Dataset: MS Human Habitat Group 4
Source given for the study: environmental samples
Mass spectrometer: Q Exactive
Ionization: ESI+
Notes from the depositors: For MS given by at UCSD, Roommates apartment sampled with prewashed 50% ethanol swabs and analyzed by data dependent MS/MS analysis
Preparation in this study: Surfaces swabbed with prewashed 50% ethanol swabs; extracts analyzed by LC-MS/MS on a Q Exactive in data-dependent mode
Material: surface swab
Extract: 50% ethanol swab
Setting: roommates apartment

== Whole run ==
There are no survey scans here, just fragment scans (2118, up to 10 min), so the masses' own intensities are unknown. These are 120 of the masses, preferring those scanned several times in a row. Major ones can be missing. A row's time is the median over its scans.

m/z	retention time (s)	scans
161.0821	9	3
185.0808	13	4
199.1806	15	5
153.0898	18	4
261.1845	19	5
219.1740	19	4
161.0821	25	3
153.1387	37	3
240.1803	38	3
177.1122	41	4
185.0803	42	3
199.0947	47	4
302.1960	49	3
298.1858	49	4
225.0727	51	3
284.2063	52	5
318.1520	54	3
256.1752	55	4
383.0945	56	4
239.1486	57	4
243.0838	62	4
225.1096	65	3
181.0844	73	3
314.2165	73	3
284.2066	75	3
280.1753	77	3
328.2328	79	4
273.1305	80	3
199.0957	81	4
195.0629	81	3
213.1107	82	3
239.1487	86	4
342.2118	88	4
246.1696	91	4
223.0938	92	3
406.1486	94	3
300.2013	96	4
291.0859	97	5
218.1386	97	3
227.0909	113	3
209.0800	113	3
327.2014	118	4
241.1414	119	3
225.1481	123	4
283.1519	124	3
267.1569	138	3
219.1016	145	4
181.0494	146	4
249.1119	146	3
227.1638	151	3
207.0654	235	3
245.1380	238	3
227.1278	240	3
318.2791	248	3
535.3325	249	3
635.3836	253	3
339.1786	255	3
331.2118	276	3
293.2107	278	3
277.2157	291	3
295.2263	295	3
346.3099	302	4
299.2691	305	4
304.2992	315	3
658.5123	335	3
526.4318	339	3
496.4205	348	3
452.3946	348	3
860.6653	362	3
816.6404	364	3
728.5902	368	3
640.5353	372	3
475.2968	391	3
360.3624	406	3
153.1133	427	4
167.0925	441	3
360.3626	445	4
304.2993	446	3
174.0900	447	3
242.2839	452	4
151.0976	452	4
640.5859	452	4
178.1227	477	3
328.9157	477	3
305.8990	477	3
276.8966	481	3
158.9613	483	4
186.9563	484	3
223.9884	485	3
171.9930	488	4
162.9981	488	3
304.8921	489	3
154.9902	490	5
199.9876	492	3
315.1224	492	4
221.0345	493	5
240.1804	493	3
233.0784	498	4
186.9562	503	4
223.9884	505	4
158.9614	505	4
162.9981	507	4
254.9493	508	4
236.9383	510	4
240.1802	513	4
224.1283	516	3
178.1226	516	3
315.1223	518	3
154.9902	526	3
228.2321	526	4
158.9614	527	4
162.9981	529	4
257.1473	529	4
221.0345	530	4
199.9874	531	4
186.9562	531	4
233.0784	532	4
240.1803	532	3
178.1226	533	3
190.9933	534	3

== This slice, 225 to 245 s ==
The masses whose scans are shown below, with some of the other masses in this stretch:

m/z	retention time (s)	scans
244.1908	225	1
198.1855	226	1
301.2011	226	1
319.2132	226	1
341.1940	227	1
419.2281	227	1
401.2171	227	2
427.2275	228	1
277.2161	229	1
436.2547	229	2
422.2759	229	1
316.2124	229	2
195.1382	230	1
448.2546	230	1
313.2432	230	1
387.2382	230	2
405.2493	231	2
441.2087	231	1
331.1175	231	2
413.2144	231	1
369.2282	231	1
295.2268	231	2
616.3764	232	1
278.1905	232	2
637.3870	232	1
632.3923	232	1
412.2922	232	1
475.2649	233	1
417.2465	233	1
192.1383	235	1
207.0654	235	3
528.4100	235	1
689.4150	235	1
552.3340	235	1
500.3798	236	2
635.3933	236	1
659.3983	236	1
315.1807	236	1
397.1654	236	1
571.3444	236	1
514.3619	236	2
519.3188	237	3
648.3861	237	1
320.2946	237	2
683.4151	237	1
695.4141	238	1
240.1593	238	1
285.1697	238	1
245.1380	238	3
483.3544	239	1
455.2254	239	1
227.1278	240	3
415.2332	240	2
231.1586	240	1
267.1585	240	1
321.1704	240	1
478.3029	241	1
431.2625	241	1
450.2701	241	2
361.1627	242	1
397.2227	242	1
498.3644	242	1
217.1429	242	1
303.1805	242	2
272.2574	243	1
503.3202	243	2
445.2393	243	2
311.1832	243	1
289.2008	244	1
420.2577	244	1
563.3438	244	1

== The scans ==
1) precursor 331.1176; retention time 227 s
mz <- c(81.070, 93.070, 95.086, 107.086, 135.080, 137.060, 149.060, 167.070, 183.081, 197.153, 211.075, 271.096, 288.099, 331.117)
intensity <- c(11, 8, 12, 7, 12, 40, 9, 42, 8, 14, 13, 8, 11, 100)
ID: Likely formula C18H18O6 ([M+H]+, ion C18H19O6+).
Assigned peaks: m/z 81.070 C6H9+; m/z 93.070 C7H9+; m/z 95.086 C7H11+; m/z 107.086 C8H11+; m/z 135.080 C9H11O+ loss of C9H8O5; m/z 137.060 C8H9O2+ loss of C10H10O4; m/z 149.060 C9H9O2+ loss of C9H10O4; m/z 167.070 C9H11O3+ loss of C9H8O3; m/z 183.081 C13H11O+ loss of C5H8O5; m/z 211.075 C14H11O2+ loss of C4H8O4; m/z 271.096 C16H15O4+ loss of C2H4O2; m/z 288.099 C16H16O5+•; m/z 331.117 C18H19O6+ (precursor)

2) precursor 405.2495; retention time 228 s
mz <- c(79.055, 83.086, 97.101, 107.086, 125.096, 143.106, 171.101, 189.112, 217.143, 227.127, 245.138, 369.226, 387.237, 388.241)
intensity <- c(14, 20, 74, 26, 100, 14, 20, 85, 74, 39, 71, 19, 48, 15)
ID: Ion formula probably C20H37O8+.
Assigned peaks: m/z 79.055 C6H7+; m/z 83.086 C6H11+; m/z 97.101 C7H13+; m/z 107.086 C8H11+; m/z 125.096 C8H13O+; m/z 143.106 C8H15O2+; m/z 171.101 C9H15O3+; m/z 189.112 C9H17O4+; m/z 217.143 C11H21O4+ loss of C9H16O4; m/z 227.127 C12H19O4+ loss of C8H18O4; m/z 245.138 C12H21O5+ loss of C8H16O3; m/z 369.226 C20H33O6+ loss of 2 H2O; m/z 387.237 C20H35O7+ loss of H2O

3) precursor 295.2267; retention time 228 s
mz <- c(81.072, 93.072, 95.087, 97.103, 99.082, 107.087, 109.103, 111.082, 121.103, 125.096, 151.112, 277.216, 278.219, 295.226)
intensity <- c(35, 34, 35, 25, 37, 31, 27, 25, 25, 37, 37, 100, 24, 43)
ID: The ion is C18H31O3+. A better scan would help confirm this. Some main peaks are unassigned, so the spectrum may be mixed.

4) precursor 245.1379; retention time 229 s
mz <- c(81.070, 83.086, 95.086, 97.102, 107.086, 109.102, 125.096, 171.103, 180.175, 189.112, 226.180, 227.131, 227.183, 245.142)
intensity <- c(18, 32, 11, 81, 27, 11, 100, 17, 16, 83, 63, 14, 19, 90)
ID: Losses from the precursor: C6H10O5 to 83.086. Tentative formulas, best first: C12H21O5+, score 0.84. The first would be C12H20O5 as [M+H]+. Under C12H21O5+: assigned ions: 189.112 C9H17O4+, 125.096 C8H13O+, 109.102 C8H13+, 107.086 C8H11+, 97.102 C7H13+, 95.086 C7H11+, 83.086 C6H11+, 81.070 C6H9+. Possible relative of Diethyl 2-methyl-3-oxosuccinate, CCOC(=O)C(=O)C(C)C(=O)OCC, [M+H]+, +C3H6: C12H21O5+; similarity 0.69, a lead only.

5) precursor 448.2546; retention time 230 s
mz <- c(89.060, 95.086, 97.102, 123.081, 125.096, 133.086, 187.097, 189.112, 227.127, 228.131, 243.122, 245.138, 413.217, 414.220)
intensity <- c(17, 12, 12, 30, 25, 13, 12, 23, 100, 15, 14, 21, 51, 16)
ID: Ion formula probably C21H38NO9+.
Assigned peaks: m/z 89.060 C4H9O2+; m/z 95.086 C7H11+; m/z 97.102 C7H13+; m/z 123.081 C8H11O+; m/z 125.096 C8H13O+; m/z 187.097 C9H15O4+; m/z 189.112 C9H17O4+; m/z 227.127 C12H19O4+; m/z 243.122 C12H19O5+; m/z 245.138 C12H21O5+; m/z 413.217 C21H33O8+ loss of H2O + NH3

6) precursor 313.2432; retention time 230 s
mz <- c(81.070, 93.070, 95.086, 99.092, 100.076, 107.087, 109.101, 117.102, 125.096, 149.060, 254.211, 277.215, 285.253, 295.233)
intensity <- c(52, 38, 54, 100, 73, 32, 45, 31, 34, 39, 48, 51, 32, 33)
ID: Losses from the precursor: H2O to 295.233. Low-mass fragments fit 109.101 C8H13+, 100.076 C5H10NO+, 99.092 C5H11N2+, 95.086 C7H11+, 93.070 C7H9+, 81.070 C6H9+.

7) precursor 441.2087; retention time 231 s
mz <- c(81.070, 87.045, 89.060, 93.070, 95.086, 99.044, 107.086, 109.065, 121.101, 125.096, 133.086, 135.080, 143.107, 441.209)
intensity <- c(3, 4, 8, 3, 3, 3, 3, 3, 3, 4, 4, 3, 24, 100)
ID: Ion formula probably C20H34NaO9+.
Assigned peaks: m/z 81.070 C6H9+; m/z 87.045 C4H7O2+; m/z 89.060 C4H9O2+; m/z 93.070 C7H9+; m/z 95.086 C7H11+; m/z 99.044 C5H7O2+; m/z 107.086 C8H11+; m/z 109.065 C7H9O+; m/z 121.101 C9H13+; m/z 125.096 C8H13O+; m/z 135.080 C9H11O+; m/z 143.107 C8H15O2+; m/z 441.209 C20H34NaO9+ (precursor)

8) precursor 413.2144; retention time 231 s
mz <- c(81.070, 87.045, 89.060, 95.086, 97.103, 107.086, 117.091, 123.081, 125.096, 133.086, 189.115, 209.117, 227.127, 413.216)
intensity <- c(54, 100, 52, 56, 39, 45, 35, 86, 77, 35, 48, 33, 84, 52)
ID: Low-mass fragments fit 123.081 C8H11O+, 117.091 C6H13O2+, 107.086 C8H11+, 95.086 C7H11+, 89.060 C4H9O2+, 87.045 C4H7O2+, 81.070 C6H9+. Possible markers: 89.060 (polyethylene glycol unit). Tentative formulas, best first: C19H34NaO8+, score 0.12.

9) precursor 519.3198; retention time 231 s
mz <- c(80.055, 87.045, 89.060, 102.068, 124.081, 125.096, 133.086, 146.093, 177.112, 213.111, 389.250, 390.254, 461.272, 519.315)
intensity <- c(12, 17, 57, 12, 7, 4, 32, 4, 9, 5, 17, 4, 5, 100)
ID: Low-mass fragments fit 89.060 C4H9O2+, 87.045 C4H7O2+. Possible markers: 89.060 (polyethylene glycol unit).

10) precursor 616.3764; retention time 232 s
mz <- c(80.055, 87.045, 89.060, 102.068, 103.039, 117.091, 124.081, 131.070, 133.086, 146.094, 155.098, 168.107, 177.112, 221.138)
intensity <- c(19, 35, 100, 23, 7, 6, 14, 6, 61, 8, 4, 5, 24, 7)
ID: Low-mass fragments fit 117.091 C6H13O2+, 103.039 C4H7O3+, 89.060 C4H9O2+, 87.045 C4H7O2+. Possible markers: 89.060 (polyethylene glycol unit).

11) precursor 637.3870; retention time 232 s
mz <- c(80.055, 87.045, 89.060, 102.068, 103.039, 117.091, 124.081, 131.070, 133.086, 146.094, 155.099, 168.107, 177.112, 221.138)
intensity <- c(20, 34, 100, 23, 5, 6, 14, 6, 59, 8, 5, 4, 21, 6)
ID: Low-mass fragments fit 117.091 C6H13O2+, 103.039 C4H7O3+, 89.060 C4H9O2+, 87.045 C4H7O2+. Possible markers: 89.060 (polyethylene glycol unit).

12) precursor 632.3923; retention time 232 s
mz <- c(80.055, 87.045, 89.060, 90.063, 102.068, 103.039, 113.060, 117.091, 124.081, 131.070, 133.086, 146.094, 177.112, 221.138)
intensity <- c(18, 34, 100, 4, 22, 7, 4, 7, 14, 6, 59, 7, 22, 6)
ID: Low-mass fragments fit 117.091 C6H13O2+, 103.039 C4H7O3+, 89.060 C4H9O2+, 87.045 C4H7O2+. Possible markers: 89.060 (polyethylene glycol unit).

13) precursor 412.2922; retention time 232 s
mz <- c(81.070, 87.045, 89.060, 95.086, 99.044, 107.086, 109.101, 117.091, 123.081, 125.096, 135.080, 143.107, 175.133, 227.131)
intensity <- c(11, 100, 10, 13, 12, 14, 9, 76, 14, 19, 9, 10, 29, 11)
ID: Ion formula probably C19H42NO8+. A better scan would help confirm this.
Assigned peaks: m/z 81.070 C6H9+; m/z 87.045 C4H7O2+; m/z 89.060 C4H9O2+; m/z 95.086 C7H11+; m/z 99.044 C5H7O2+; m/z 107.086 C8H11+; m/z 109.101 C8H13+; m/z 117.091 C6H13O2+; m/z 123.081 C8H11O+; m/z 125.096 C8H13O+; m/z 135.080 C9H11O+; m/z 143.107 C8H15O2+; m/z 175.133 C9H19O3+

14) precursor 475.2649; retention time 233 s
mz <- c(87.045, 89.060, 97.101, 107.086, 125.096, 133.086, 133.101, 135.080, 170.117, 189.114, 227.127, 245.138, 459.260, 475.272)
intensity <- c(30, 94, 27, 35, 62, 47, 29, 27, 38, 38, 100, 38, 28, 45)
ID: Tentative formulas, best first: C22H39N2O9+, score 0.69. The first would be C22H38N2O9 as [M+H]+. Under C22H39N2O9+: fragment formulas: 245.138 C12H21O5+, 227.127 C12H19O4+, 170.117 C9H16NO2+, 135.080 C9H11O+, 125.096 C8H13O+, 107.086 C8H11+, 97.101 C7H13+, 89.060 C4H9O2+, 87.045 C4H7O2+.

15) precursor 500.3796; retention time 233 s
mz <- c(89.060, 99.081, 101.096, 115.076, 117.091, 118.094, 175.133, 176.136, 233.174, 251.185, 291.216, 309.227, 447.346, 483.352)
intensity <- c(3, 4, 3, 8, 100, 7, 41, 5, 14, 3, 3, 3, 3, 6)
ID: Likely PPG (8), CC(O)COC(C)COC(C)COC(C)COC(C)COC(C)COC(C)COC(C)CO (C24H50O9, [M+NH4]+).
Possible structures for C24H50O9 [M+NH4]+ (probability): PPG (8), CC(O)COC(C)COC(C)COC(C)COC(C)COC(C)COC(C)COC(C)CO (0.77); OCCCOCCCOCCCOCCCOCCCOCCCOCCCOCCCO (0.05); CC(O)COC(C)COC(C)COC(C)COCC(C)OCC(C)OCC(C)OCC(C)O (0.04); something else (0.14)
Assigned peaks: m/z 115.076 C6H11O2+; m/z 117.091 C6H13O2+; m/z 175.133 C9H19O3+; m/z 233.174 C12H25O4+; m/z 483.352 C24H51O9+ loss of NH3

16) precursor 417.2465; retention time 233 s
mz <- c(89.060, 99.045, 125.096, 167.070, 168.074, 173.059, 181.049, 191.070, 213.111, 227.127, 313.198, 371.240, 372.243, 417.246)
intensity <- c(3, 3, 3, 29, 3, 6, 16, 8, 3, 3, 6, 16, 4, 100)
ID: Ion formula probably C19H38NaO8+. This ion alone may not settle the call.
Assigned peaks: m/z 89.060 C4H9O2+; m/z 125.096 C8H13O+; m/z 167.070 C9H11O3+; m/z 173.059 C11H9O2+; m/z 181.049 C9H9O4+; m/z 191.070 C11H11O3+; m/z 213.111 C11H17O4+; m/z 227.127 C12H19O4+; m/z 313.198 C15H30NaO5+ loss of C4H8O3; m/z 371.240 C18H36NaO6+ loss of CH2O2; m/z 417.246 C19H38NaO8+ (precursor)

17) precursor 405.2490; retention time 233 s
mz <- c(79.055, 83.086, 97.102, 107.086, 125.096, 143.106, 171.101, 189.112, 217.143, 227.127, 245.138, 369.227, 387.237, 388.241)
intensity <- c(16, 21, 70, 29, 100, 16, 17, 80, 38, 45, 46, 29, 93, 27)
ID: Ion formula probably C20H37O8+.
Assigned peaks: m/z 79.055 C6H7+; m/z 83.086 C6H11+; m/z 97.102 C7H13+; m/z 107.086 C8H11+; m/z 125.096 C8H13O+; m/z 143.106 C8H15O2+; m/z 171.101 C9H15O3+; m/z 189.112 C9H17O4+; m/z 217.143 C11H21O4+ loss of C9H16O4; m/z 227.127 C12H19O4+ loss of C8H18O4; m/z 245.138 C12H21O5+ loss of C8H16O3; m/z 369.227 C20H33O6+ loss of 2 H2O; m/z 387.237 C20H35O7+ loss of H2O

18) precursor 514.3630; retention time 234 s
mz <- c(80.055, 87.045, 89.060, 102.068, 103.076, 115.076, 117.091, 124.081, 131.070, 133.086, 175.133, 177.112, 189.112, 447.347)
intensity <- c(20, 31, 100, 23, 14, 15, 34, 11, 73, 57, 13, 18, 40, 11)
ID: Low-mass fragments fit 117.091 C6H13O2+, 115.076 C6H11O2+, 103.076 C5H11O2+, 89.060 C4H9O2+, 87.045 C4H7O2+. Possible markers: 89.060 (polyethylene glycol unit).

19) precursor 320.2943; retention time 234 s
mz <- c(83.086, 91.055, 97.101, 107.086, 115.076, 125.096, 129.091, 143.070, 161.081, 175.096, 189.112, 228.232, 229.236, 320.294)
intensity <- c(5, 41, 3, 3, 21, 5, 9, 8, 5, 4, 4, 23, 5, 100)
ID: Likely formula C21H38NO ([M]+, ion C21H38NO+).
Assigned peaks: m/z 83.086 C6H11+; m/z 91.055 C7H7+; m/z 97.101 C7H13+; m/z 107.086 C8H11+; m/z 125.096 C8H13O+ loss of C13H25N; m/z 228.232 C14H30NO+ loss of C7H8; m/z 320.294 C21H38NO+ (precursor)

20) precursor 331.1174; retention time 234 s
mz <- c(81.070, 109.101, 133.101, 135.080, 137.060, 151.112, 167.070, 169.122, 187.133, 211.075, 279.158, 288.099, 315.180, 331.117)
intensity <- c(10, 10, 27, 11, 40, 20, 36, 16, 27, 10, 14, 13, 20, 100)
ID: Likely formula C18H18O6 ([M+H]+, ion C18H19O6+).
Assigned peaks: m/z 81.070 C6H9+; m/z 109.101 C8H13+; m/z 135.080 C9H11O+ loss of C9H8O5; m/z 137.060 C8H9O2+ loss of C10H10O4; m/z 151.112 C10H15O+ loss of C8H4O5; m/z 167.070 C9H11O3+ loss of C9H8O3; m/z 211.075 C14H11O2+ loss of C4H8O4; m/z 288.099 C16H16O5+•; m/z 331.117 C18H19O6+ (precursor)

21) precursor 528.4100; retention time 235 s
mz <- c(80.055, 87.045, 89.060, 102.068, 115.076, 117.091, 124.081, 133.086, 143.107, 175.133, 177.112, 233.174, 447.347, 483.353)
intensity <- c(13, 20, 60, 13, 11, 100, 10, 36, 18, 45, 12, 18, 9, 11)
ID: Likely formula C26H54O9 ([M+NH4]+, ion C26H58NO9+). A better scan would help confirm this.
Assigned peaks: m/z 87.045 C4H7O2+; m/z 89.060 C4H9O2+; m/z 115.076 C6H11O2+; m/z 117.091 C6H13O2+; m/z 143.107 C8H15O2+; m/z 175.133 C9H19O3+; m/z 177.112 C8H17O4+; m/z 233.174 C12H25O4+; m/z 483.353 C24H51O9+ loss of C2H7N

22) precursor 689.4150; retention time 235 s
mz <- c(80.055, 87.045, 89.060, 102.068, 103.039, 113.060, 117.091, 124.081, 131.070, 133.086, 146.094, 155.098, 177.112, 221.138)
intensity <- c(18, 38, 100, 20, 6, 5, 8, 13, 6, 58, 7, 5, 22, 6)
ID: Low-mass fragments fit 117.091 C6H13O2+, 113.060 C6H9O2+, 103.039 C4H7O3+, 89.060 C4H9O2+, 87.045 C4H7O2+. Possible markers: 89.060 (polyethylene glycol unit).

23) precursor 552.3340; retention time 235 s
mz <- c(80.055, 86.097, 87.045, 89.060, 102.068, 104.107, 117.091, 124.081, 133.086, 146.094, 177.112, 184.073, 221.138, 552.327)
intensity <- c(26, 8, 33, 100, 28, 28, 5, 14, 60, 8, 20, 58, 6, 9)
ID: Tentative formulas, best first: C30H50NO6S+, score 0.59. Under C30H50NO6S+: fragments: 117.091 C6H13O2+, 104.107 C5H14NO+, 87.045 C4H7O2+, 86.097 C5H12N+.

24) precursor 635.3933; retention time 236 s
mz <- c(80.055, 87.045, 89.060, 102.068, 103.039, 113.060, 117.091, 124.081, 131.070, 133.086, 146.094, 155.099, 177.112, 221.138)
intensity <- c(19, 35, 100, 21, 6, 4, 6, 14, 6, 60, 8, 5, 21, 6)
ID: Low-mass fragments fit 117.091 C6H13O2+, 103.039 C4H7O3+, 89.060 C4H9O2+, 87.045 C4H7O2+. Possible markers: 89.060 (polyethylene glycol unit).

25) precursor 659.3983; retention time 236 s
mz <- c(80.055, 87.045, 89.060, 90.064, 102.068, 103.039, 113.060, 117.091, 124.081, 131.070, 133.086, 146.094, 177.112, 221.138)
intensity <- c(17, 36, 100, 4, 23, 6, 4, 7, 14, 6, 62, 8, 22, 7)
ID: Low-mass fragments fit 117.091 C6H13O2+, 103.039 C4H7O3+, 89.060 C4H9O2+, 87.045 C4H7O2+. Possible markers: 89.060 (polyethylene glycol unit).

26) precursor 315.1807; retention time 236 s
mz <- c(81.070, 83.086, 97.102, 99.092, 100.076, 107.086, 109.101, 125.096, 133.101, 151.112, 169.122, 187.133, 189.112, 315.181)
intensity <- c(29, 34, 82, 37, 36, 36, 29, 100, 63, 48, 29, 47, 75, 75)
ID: Ion formula probably C16H27O6+. A better scan would help confirm this.
Assigned peaks: m/z 81.070 C6H9+; m/z 83.086 C6H11+; m/z 97.102 C7H13+; m/z 107.086 C8H11+; m/z 109.101 C8H13+; m/z 125.096 C8H13O+ loss of C8H14O5; m/z 151.112 C10H15O+ loss of C6H12O5; m/z 169.122 C10H17O2+ loss of C6H10O4; m/z 187.133 C10H19O3+ loss of C6H8O3; m/z 189.112 C9H17O4+ loss of C7H10O2; m/z 315.181 C16H27O6+ (precursor)

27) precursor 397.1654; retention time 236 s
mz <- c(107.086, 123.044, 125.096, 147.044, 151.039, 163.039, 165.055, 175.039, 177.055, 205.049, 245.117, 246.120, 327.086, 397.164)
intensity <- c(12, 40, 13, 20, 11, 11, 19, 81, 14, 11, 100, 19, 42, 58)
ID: Ion formula probably C23H25O6+.
Assigned peaks: m/z 107.086 C8H11+; m/z 123.044 C7H7O2+; m/z 125.096 C8H13O+; m/z 147.044 C9H7O2+; m/z 151.039 C8H7O3+; m/z 163.039 C9H7O3+; m/z 165.055 C9H9O3+; m/z 175.039 C10H7O3+; m/z 177.055 C10H9O3+; m/z 205.049 C11H9O4+ loss of C12H16O2; m/z 245.117 C15H17O3+ loss of C8H8O3; m/z 327.086 C18H15O6+ loss of C5H10; m/z 397.164 C23H25O6+ (precursor)

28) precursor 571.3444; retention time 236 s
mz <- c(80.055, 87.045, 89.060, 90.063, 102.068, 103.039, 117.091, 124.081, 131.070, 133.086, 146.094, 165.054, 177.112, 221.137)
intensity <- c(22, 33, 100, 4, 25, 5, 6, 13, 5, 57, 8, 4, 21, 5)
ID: Ion formula probably C26H47N6O8+. The call may need more than this one scan.
Possible structures for C26H46N6O8 [M+H]+ (probability): CC(C)C(N)C(=O)NC(C(=O)NC(CCC(=O)O)C(=O)N1CCCC1C(=O)NC(CCCCN)C(=O)O)C(C)C (in silico) (0.12); something else (0.88)
Assigned peaks: m/z 87.045 C4H7O2+; m/z 89.060 C4H9O2+; m/z 103.039 C4H7O3+; m/z 117.091 C6H13O2+; m/z 131.070 C6H11O3+; m/z 165.054 C9H9O3+; m/z 177.112 C8H17O4+

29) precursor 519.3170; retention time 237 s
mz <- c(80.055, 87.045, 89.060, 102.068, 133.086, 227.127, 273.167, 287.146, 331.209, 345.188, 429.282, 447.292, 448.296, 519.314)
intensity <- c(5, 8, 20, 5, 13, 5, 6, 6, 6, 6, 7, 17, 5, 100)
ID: Low-mass fragments fit 89.060 C4H9O2+, 87.045 C4H7O2+. Possible markers: 89.060 (polyethylene glycol unit).

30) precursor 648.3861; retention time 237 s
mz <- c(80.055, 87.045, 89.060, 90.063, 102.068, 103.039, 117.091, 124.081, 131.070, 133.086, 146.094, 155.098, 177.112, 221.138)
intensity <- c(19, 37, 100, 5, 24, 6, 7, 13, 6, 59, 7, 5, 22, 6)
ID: Low-mass fragments fit 117.091 C6H13O2+, 103.039 C4H7O3+, 89.060 C4H9O2+, 87.045 C4H7O2+. Possible markers: 89.060 (polyethylene glycol unit).

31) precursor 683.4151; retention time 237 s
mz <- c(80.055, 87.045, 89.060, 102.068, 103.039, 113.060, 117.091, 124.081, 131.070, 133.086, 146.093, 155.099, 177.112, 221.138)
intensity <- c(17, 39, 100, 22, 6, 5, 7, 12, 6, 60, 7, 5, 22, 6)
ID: Low-mass fragments fit 117.091 C6H13O2+, 113.060 C6H9O2+, 103.039 C4H7O3+, 89.060 C4H9O2+, 87.045 C4H7O2+. Possible markers: 89.060 (polyethylene glycol unit).

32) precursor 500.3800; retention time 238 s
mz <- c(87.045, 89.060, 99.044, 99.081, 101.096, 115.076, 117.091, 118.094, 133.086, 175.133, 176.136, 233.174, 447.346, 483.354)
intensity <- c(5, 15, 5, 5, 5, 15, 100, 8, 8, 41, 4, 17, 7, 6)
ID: Likely PPG (8), CC(O)COC(C)COC(C)COC(C)COC(C)COC(C)COC(C)COC(C)CO (C24H50O9, [M+NH4]+).
Possible structures for C24H50O9 [M+NH4]+ (probability): PPG (8), CC(O)COC(C)COC(C)COC(C)COC(C)COC(C)COC(C)COC(C)CO (0.74); OCCCOCCCOCCCOCCCOCCCOCCCOCCCOCCCO (0.05); CC(O)COC(C)COC(C)COC(C)COCC(C)OCC(C)OCC(C)OCC(C)O (0.04); something else (0.17)
Assigned peaks: m/z 87.045 C4H7O2+; m/z 89.060 C4H9O2+; m/z 99.044 C5H7O2+; m/z 99.081 C6H11O+; m/z 101.096 C6H13O+; m/z 115.076 C6H11O2+; m/z 117.091 C6H13O2+; m/z 175.133 C9H19O3+; m/z 233.174 C12H25O4+; m/z 483.354 C24H51O9+ loss of NH3

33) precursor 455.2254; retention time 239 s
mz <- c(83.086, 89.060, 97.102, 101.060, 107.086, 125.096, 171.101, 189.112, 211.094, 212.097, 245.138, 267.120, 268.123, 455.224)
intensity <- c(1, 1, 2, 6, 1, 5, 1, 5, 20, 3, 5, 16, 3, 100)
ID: Ion formula probably C21H36NaO9+.
Assigned peaks: m/z 83.086 C6H11+; m/z 89.060 C4H9O2+; m/z 97.102 C7H13+; m/z 101.060 C5H9O2+; m/z 107.086 C8H11+; m/z 125.096 C8H13O+; m/z 171.101 C9H15O3+; m/z 189.112 C9H17O4+; m/z 211.094 C9H16NaO4+; m/z 245.138 C12H21O5+; m/z 267.120 C12H20NaO5+ loss of C9H16O4; m/z 455.224 C21H36NaO9+ (precursor)

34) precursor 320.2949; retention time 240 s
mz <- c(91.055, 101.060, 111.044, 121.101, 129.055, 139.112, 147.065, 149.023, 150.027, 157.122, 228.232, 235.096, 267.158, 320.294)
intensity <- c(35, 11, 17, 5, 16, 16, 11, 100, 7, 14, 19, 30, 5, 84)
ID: The ion is C21H38NO+. A better scan would help confirm this. Some main peaks are unassigned, so the spectrum may be mixed.

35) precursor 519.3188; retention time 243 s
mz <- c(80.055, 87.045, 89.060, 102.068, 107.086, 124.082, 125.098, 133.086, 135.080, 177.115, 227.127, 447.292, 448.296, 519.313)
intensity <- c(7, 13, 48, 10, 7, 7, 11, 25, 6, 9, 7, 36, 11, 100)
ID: Low-mass fragments fit 107.086 C8H11+, 89.060 C4H9O2+, 87.045 C4H7O2+. Possible markers: 89.060 (polyethylene glycol unit).

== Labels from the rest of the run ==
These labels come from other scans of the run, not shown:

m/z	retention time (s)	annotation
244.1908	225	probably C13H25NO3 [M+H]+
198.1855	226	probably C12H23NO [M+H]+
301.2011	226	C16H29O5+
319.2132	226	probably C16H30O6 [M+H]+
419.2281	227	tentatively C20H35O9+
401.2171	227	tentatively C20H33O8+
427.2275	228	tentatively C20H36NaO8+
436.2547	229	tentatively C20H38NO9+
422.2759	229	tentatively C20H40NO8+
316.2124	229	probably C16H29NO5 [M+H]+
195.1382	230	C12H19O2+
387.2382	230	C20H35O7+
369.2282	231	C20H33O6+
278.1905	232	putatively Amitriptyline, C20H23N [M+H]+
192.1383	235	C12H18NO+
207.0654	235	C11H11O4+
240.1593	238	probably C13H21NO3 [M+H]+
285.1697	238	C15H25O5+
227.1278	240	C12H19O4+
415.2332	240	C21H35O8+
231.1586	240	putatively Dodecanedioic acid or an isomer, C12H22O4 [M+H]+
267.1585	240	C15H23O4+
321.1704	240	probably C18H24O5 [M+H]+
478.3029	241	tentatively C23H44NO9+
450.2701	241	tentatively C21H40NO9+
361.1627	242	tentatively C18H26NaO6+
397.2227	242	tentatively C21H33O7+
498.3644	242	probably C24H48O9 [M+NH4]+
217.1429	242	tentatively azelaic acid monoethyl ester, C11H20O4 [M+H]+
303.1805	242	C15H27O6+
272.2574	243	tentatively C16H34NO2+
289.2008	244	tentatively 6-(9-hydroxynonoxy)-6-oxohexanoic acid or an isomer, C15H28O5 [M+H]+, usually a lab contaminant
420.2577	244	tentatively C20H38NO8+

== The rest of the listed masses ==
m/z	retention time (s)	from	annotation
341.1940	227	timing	probably [M+Na]+ of the molecule that gives 319.2132 (C16H30O6)
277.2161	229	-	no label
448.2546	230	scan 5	tentatively C21H38NO9+
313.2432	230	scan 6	no label
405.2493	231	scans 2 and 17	tentatively C20H37O8+
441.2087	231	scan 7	tentatively C20H34NaO9+
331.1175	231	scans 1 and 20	probably C18H18O6 [M+H]+
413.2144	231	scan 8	no label
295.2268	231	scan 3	probably C18H31O3+ (the spectrum may be mixed)
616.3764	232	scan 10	no label
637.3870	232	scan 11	no label
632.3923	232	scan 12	no label
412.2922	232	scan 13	tentatively C19H42NO8+
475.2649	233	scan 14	no label
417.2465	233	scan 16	tentatively C19H38NaO8+
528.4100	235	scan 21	probably C26H54O9 [M+NH4]+
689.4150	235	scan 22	no label
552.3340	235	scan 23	no label
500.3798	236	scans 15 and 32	likely PPG (8), C24H50O9 [M+NH4]+, usually a lab contaminant
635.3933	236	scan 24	no label
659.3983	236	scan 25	no label
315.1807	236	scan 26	tentatively C16H27O6+
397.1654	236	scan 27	tentatively C23H25O6+
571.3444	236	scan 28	tentatively C26H47N6O8+
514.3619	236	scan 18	no label
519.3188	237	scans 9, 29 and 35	no label
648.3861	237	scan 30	no label
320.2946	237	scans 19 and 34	probably C21H38NO [M]+
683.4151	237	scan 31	no label
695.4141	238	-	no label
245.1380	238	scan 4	no label
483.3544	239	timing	probably [M+H]+ of the molecule that gives 500.3798 (likely PPG (8)), usually a lab contaminant
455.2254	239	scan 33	tentatively C21H36NaO9+
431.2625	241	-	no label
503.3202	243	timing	probably [M+Na]+ of the molecule that gives 498.3644 (C24H48O9)
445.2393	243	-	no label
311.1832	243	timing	probably [M+Na]+ of the molecule that gives 289.2008 (tentatively 6-(9-hydroxynonoxy)-6-oxohexanoic acid or an isomer), usually a lab contaminant
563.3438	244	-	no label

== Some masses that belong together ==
- At 226 s, 2 masses probably come from one molecule, C16H30O6: 319.2132 [M+H]+ and 341.1940 [M+Na]+.
- At 236 s, 2 masses probably come from one molecule, likely PPG (8) (C24H50O9), usually a lab contaminant: 500.3798 [M+NH4]+ and 483.3544 [M+H]+.
- At 242 s, 2 masses probably come from one molecule, C24H48O9: 498.3644 [M+NH4]+ and 503.3202 [M+Na]+.
- At 244 s, 2 masses probably come from one molecule, tentatively 6-(9-hydroxynonoxy)-6-oxohexanoic acid or an isomer (C15H28O5), usually a lab contaminant: 289.2008 [M+H]+ and 311.1832 [M+Na]+.